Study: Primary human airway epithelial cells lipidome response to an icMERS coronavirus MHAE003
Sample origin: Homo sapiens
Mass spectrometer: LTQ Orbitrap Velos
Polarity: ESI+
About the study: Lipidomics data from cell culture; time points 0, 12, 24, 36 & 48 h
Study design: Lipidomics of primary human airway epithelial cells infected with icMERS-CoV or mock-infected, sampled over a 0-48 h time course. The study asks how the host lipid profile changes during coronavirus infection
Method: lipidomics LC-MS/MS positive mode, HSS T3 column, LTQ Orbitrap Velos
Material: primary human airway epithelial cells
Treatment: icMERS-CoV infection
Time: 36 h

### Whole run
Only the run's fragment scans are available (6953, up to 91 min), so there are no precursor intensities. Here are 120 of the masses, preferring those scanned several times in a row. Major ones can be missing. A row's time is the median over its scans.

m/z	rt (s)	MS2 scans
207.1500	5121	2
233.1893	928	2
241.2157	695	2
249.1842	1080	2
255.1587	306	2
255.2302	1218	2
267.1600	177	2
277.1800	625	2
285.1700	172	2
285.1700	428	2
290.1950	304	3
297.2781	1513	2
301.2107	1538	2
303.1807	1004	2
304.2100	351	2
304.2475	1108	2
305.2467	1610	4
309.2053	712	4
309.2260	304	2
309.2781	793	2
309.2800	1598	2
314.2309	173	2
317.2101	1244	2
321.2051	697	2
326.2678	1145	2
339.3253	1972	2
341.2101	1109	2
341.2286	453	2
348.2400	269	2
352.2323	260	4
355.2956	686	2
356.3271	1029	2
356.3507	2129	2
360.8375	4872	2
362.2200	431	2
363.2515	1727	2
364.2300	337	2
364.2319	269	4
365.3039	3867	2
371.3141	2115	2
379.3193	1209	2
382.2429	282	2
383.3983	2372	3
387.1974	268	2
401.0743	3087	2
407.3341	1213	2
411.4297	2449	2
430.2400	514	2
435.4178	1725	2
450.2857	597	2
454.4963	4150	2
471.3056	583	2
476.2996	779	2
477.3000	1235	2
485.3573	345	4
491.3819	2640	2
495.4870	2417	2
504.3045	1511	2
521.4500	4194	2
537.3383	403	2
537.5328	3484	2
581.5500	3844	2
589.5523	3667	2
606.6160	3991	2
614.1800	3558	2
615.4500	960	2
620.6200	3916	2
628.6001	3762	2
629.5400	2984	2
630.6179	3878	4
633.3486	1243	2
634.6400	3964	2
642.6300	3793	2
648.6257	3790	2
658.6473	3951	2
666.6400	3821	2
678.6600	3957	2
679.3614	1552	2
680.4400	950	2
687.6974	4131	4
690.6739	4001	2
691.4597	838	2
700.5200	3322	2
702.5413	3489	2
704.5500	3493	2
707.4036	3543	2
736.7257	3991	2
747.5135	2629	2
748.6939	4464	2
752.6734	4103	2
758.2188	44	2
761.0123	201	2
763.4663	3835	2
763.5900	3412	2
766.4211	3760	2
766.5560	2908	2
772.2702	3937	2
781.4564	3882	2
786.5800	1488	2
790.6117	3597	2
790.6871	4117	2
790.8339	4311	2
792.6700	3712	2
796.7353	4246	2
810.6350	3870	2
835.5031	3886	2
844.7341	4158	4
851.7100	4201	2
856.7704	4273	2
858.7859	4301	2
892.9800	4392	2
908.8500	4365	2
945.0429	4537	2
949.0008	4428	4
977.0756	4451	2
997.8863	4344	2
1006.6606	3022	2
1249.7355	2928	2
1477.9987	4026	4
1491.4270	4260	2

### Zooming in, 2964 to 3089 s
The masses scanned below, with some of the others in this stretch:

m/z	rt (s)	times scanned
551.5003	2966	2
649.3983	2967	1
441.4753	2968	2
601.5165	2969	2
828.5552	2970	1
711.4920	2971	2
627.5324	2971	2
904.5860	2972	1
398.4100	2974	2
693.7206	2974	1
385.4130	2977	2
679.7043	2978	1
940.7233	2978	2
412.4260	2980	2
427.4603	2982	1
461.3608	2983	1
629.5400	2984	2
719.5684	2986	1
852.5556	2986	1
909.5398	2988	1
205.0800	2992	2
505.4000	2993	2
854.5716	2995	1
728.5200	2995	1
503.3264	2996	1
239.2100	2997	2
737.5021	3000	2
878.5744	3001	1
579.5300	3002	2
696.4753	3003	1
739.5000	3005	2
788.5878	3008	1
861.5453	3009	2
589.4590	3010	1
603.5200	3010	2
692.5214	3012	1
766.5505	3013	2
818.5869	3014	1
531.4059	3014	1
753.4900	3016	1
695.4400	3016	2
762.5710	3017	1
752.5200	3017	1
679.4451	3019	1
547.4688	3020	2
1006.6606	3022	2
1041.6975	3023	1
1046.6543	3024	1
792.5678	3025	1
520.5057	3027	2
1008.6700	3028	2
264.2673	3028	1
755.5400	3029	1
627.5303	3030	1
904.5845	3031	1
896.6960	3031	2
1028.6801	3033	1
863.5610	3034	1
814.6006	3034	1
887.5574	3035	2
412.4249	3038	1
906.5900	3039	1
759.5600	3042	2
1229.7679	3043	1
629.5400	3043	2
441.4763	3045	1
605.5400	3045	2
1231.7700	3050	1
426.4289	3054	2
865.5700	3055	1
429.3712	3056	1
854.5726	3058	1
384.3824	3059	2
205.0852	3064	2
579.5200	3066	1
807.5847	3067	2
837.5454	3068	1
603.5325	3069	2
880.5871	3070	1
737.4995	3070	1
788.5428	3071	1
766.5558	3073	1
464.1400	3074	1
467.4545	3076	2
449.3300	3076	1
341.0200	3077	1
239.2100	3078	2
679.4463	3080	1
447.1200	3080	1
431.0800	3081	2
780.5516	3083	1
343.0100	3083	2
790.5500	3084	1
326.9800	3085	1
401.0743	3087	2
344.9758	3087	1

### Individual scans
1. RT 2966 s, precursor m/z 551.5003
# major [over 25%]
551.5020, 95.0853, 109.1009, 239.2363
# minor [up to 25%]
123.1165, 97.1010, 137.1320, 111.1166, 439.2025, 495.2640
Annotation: The ion is C35H67O4+. Confidence 1.00. Likely class: Glycerolipids.
Fragment ions: 95.0853: C7H11+ | 97.1010: C7H13+ | 109.1009: C8H13+ | 111.1166: C8H15+ | 123.1165: C9H15+ | 137.1320: C10H17+ | 239.2363: C16H31O+ | 551.5020: C35H67O4+ (precursor)

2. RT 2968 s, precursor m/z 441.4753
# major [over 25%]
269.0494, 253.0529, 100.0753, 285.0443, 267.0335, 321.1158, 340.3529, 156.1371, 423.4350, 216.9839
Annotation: Low-mass fragments fit 100.0753 C5H10NO+. No confident formula. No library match.

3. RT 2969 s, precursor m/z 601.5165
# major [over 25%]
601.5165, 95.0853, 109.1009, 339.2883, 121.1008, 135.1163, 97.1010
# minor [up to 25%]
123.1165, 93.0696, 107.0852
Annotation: Ion C39H69O4+, likely [M+H-H2O]+ of C39H70O5; structure open. Confidence 0.83.
Fragment ions: 93.0696: C7H9+ | 95.0853: C7H11+ | 97.1010: C7H13+ | 107.0852: C8H11+ | 109.1009: C8H13+ | 121.1008: C9H13+ | 123.1165: C9H15+ | 135.1163: C10H15+ | 339.2883: C21H39O3+ | 601.5165: C39H69O4+ (precursor)

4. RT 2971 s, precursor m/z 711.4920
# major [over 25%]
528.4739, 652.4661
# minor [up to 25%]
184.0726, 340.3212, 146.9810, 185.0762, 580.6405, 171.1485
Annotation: Best ion formula, uncertain: C40H72O8P+. This ion alone may not settle the call. Confidence 0.57.

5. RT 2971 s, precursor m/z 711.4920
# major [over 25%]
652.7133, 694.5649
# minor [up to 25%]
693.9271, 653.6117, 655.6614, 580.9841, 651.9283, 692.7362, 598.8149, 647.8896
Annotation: Best ion formula, uncertain: C40H72O8P+. This ion alone may not settle the call. Much of the strong signal is not assigned to this ion.

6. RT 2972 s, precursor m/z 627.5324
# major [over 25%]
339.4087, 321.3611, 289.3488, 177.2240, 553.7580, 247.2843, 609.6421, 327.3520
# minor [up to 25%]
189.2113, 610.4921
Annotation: Best ion formula, uncertain: C41H71O4+. Much of the strong signal is not assigned to this ion.

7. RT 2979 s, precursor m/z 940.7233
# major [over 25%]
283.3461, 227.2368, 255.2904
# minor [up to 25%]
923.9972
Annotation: The ion is C50H102NO14+. A better scan would help confirm this. Much of the strong signal is not assigned to this ion.

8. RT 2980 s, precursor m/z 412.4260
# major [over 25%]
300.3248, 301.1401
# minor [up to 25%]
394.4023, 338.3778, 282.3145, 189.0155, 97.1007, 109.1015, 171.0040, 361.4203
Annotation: Low-mass fragments fit 109.1015 C8H13+, 97.1007 C7H13+. No confident formula. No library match.

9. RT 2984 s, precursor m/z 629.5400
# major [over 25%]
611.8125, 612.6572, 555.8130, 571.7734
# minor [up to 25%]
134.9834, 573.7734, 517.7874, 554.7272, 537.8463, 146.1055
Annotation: Likely inorganic or metal-containing ion. Confidence 0.65.

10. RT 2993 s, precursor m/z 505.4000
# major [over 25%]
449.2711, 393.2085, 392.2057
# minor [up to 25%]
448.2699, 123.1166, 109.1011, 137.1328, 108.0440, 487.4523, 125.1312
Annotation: Low-mass fragments fit 137.1328 C10H17+, 123.1166 C9H15+, 109.1011 C8H13+, 108.0440 C6H6NO+. No confident formula. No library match.

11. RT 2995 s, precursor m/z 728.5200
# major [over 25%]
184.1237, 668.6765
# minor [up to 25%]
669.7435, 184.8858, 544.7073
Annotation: A weak lead: PC 32:3, C40H74NO8P, [M+H]+. Confidence 0.69.

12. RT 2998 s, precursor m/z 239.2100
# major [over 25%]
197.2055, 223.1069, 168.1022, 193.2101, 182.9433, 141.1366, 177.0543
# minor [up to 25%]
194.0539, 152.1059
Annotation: The ion is C14H27N2O+. A better scan would help confirm this. Much of the strong signal is not assigned to this ion.

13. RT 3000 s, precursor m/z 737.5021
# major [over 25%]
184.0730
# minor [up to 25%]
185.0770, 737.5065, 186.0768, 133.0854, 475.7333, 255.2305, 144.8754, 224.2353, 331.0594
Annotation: Best ion formula, uncertain: C37H74N2O10P+. A better scan would help confirm this. Confidence 0.72.
Fragment ions: 184.0730: C5H15NO4P+ | 255.2305: C16H31O2+ | 737.5065: C37H74N2O10P+ (precursor)

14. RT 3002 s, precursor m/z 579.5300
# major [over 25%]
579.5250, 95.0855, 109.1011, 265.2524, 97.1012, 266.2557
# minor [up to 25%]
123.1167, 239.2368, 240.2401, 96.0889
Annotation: Low-mass fragments fit 123.1167 C9H15+, 109.1011 C8H13+, 97.1012 C7H13+, 95.0855 C7H11+. Formula candidates: C37H71O4+, score 0.22. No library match.

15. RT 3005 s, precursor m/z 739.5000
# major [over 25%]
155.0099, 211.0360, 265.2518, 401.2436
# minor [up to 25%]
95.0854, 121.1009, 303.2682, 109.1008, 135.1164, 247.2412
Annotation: Low-mass fragments fit 135.1164 C10H15+, 121.1009 C9H13+, 109.1008 C8H13+, 95.0854 C7H11+. Formula candidates: C40H72N2O8P+, score 0.24. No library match.

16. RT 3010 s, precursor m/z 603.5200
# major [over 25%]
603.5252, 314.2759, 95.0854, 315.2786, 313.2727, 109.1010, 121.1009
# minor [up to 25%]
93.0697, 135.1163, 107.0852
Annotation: Low-mass fragments fit 135.1163 C10H15+, 121.1009 C9H13+, 109.1010 C8H13+, 107.0852 C8H11+, 95.0854 C7H11+, 93.0697 C7H9+. No confident formula. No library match.

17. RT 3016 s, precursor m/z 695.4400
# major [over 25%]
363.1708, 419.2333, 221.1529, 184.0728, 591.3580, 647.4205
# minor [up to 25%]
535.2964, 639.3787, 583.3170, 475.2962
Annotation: Losses from the precursor: C4H8 to 639.3787. No confident formula. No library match.

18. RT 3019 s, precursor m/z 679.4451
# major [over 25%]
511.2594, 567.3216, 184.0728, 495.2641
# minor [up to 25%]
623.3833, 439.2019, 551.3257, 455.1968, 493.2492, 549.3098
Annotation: Losses from the precursor: C4H8 to 623.3833. Formula candidates: C44H59N2O4+, score 0.22. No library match.

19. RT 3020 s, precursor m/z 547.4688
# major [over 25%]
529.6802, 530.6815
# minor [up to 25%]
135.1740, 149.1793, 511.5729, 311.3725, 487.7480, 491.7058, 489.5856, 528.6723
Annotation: The ion is C35H63O4+. A better scan would help confirm this.

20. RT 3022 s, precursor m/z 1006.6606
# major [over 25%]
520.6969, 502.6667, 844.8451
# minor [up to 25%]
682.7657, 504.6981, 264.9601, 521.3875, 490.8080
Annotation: The ion is C52H96NO17+. A better scan would help confirm this. Much of the strong signal is not assigned to this ion.

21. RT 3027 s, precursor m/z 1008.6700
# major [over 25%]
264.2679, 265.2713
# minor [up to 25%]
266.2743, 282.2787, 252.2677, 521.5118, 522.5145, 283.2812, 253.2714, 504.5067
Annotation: [M+H-H2O]+ of C52H97NO18; a weak lead is iGb3Cer d18:1/16:0, CCCCCCCCCCCCCC=CC(O)C(COC1OC(CO)C(OC2OC(CO)C(O)C(OC3OC(CO)C(O)C(O)C3O)C2O)C(O)C1O)NC(=O)CCCCCCCCCCCCCCC or something close to it. What was isolated is the M+2 isotope of that ion. Confidence 0.50.

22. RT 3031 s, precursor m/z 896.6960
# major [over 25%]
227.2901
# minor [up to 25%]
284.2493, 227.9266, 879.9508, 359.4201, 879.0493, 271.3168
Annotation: Best ion formula, uncertain: C48H98NO13+. A better scan would help confirm this. Much of the strong signal is not assigned to this ion.

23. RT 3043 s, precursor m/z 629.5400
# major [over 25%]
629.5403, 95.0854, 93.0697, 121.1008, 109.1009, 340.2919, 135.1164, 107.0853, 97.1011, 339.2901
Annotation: Low-mass fragments fit 135.1164 C10H15+, 121.1008 C9H13+, 109.1009 C8H13+, 107.0853 C8H11+, 97.1011 C7H13+, 95.0854 C7H11+, 93.0697 C7H9+. No confident formula. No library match.

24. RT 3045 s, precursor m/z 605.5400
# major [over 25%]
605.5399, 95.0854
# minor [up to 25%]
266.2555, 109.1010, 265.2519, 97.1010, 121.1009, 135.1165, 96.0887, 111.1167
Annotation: Low-mass fragments fit 135.1165 C10H15+, 121.1009 C9H13+, 111.1167 C8H15+, 109.1010 C8H13+, 97.1010 C7H13+, 95.0854 C7H11+. No confident formula. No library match.

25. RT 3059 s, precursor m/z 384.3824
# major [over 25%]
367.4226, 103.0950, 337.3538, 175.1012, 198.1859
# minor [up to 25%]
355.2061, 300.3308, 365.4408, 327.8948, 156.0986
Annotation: Best ion formula, uncertain: C24H50NO2+. Much of the strong signal is not assigned to this ion.

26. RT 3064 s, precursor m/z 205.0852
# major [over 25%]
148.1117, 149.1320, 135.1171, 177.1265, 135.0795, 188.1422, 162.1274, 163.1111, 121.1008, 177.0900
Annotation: Best ion formula, uncertain: C12H13O3+. This spectrum alone may not be enough to confirm it.

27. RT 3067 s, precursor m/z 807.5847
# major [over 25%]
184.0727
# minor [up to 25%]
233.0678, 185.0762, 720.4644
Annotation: Probably PC 34:2;O2, C42H80NO10P, as [M+NH4]+. Confidence 0.83.
Fragment ions: 184.0727: C5H15NO4P+ | 233.0678: C8H14N2O4P+

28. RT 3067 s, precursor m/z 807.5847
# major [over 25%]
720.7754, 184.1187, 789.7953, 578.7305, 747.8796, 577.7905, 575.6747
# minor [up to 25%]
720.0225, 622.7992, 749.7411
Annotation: Best ion formula, uncertain: C42H84N2O10P+. A better scan would help confirm this. Much of the strong signal is not assigned to this ion.

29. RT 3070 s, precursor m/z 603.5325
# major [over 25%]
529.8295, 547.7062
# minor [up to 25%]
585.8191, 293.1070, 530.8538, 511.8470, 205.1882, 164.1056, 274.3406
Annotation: Best ion formula, uncertain: C39H71O4+. A better scan would help confirm this.

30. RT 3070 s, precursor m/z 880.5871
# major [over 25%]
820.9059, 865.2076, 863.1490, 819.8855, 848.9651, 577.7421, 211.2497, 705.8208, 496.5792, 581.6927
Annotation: Best ion formula, uncertain: C45H87NO13P+. Much of the strong signal is not assigned to this ion.

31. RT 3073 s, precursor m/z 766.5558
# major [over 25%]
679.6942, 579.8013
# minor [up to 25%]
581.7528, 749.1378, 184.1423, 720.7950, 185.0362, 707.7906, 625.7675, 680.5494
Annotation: Best ion formula, uncertain: C40H81NO10P+. Much of the strong signal is not assigned to this ion.

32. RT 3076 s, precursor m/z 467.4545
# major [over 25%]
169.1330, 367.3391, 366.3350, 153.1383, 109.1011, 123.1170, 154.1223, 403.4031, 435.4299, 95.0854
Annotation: Losses from the precursor: CH4O to 435.4299. Low-mass fragments fit 154.1223 C9H16NO+, 153.1383 C9H17N2+, 123.1170 C9H15+, 109.1011 C8H13+, 95.0854 C7H11+. No confident formula. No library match.

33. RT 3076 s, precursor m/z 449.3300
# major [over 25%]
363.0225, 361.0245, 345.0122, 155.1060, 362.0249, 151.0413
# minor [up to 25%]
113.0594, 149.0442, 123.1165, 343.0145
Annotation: Low-mass fragments fit 123.1165 C9H15+, 113.0594 C6H9O2+. No confident formula. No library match.

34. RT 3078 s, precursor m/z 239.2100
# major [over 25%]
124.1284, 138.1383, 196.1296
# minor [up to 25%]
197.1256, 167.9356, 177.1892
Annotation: The ion is C14H27N2O+. A better scan would help confirm this. Much of the strong signal is not assigned to this ion.

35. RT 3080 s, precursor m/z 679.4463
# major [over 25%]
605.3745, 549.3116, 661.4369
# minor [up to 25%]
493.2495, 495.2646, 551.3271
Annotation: Losses from the precursor: H2O to 661.4369. Formula candidates: C42H64O5P+, score 0.44; C32H63N4O11+, score 0.16. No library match.

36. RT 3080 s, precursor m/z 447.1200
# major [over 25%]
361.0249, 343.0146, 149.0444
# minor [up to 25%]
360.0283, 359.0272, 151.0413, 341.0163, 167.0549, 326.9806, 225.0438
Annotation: Formula candidates: C21H23N2O7S+, score 0.39. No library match.

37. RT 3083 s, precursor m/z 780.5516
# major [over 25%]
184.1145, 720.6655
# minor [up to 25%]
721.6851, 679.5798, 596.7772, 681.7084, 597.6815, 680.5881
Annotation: Best ion formula, uncertain: C44H79NO8P+. Much of the strong signal is not assigned to this ion.

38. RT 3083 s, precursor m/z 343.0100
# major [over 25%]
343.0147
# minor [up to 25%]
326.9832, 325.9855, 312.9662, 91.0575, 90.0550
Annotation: Likely inorganic or metal-containing ion. Confidence 0.80.

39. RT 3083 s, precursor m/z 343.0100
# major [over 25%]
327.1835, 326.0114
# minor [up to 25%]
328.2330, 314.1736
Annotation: Likely inorganic or metal-containing ion. A better scan would help confirm this. Confidence 0.78.

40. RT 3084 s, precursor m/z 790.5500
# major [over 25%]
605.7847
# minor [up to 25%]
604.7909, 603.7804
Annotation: Best ion formula, uncertain: C42H79NO10P+. What was isolated is the M+2 isotope of that ion.

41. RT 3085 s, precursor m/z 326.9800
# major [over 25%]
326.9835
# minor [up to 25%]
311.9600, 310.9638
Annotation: Likely inorganic or metal-containing ion. A better scan would help confirm this. Confidence 0.73.

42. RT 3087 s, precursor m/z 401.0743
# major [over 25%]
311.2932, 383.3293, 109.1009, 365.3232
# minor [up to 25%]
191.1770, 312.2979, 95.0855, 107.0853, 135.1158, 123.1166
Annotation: Low-mass fragments fit 135.1158 C10H15+, 123.1166 C9H15+, 109.1009 C8H13+, 107.0853 C8H11+, 95.0855 C7H11+. No confident formula. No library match.

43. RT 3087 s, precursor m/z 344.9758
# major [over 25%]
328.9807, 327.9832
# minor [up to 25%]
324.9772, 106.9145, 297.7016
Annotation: Likely inorganic or metal-containing ion. A better scan would help confirm this. Confidence 0.78.

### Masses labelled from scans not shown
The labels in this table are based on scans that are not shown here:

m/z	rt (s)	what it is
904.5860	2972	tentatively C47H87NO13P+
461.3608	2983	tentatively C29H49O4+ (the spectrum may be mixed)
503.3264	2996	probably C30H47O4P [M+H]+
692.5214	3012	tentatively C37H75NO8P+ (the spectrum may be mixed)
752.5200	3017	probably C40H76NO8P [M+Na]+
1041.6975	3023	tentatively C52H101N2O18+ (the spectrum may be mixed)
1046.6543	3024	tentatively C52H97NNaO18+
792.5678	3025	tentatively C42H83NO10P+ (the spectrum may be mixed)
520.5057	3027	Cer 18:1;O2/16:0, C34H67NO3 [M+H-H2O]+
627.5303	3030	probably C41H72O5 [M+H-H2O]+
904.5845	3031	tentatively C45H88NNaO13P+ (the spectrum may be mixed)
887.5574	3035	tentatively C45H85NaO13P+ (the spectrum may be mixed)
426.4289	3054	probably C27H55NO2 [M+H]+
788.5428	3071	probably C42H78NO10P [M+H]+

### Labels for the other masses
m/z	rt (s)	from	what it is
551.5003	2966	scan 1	C35H67O4+
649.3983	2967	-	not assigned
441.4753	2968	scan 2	not assigned
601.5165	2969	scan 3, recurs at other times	probably C39H70O5 [M+H-H2O]+ (perhaps background, or a peak's tail)
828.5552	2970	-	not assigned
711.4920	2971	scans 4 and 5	tentatively C40H72O8P+
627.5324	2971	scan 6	tentatively C41H71O4+ (the spectrum may be mixed)
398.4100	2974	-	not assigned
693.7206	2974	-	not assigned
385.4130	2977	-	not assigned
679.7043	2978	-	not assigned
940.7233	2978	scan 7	probably C50H102NO14+ (the spectrum may be mixed)
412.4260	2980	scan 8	not assigned
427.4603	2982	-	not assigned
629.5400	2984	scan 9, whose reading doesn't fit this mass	not assigned
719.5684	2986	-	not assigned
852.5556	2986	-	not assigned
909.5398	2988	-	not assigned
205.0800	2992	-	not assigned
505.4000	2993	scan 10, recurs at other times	not assigned (perhaps background, or a peak's tail)
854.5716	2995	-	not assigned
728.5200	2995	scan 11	tentatively PC 32:3, C40H74NO8P [M+H]+
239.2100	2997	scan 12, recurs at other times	probably C14H27N2O+ (the spectrum may be mixed) (perhaps background, or a peak's tail)
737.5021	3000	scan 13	tentatively C37H74N2O10P+
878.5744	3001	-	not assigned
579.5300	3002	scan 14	not assigned
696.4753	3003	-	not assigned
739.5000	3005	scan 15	not assigned
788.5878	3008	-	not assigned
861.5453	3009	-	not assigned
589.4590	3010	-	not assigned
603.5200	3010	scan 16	not assigned
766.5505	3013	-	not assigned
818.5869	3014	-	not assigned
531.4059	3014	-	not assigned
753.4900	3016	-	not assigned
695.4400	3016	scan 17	not assigned
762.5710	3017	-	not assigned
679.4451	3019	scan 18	not assigned
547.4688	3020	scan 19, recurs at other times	probably C35H63O4+ (perhaps background, or a peak's tail)
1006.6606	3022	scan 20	probably C52H96NO17+ (the spectrum may be mixed)
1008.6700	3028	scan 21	perhaps an isotope peak of C52H96NO17+
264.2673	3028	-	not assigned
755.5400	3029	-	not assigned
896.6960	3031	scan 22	tentatively C48H98NO13+ (the spectrum may be mixed)
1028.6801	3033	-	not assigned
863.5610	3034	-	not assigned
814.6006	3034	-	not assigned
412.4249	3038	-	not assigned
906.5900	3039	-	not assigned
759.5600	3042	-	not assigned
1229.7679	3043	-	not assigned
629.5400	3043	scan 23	not assigned
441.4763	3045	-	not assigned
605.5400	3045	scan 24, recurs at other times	not assigned (perhaps background, or a peak's tail)
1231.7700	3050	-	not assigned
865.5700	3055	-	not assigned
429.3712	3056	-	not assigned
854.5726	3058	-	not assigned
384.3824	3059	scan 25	tentatively C24H50NO2+ (the spectrum may be mixed)
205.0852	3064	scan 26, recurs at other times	tentatively C12H13O3+ (perhaps background, or a peak's tail)
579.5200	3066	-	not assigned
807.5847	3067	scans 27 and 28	likely PC 34:2;O2, C42H80NO10P [M+NH4]+
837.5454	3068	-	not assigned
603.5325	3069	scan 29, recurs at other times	tentatively C39H71O4+ (perhaps background, or a peak's tail)
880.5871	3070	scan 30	tentatively C45H87NO13P+ (the spectrum may be mixed)
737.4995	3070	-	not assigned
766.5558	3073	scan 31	tentatively C40H81NO10P+ (the spectrum may be mixed)
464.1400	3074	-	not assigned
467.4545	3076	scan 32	not assigned
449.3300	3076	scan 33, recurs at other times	not assigned (perhaps background, or a peak's tail)
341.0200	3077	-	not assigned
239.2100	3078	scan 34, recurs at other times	probably C14H27N2O+ (the spectrum may be mixed) (perhaps background, or a peak's tail)
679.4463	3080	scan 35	not assigned
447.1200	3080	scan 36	not assigned
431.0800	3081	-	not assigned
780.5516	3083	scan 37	tentatively C44H79NO8P+ (the spectrum may be mixed)
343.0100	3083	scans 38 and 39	probably an inorganic or metal-containing ion
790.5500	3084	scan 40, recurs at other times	perhaps an isotope peak of C42H79NO10P+ (perhaps background, or a peak's tail)
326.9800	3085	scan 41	probably an inorganic or metal-containing ion
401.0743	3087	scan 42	not assigned
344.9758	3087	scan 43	probably an inorganic or metal-containing ion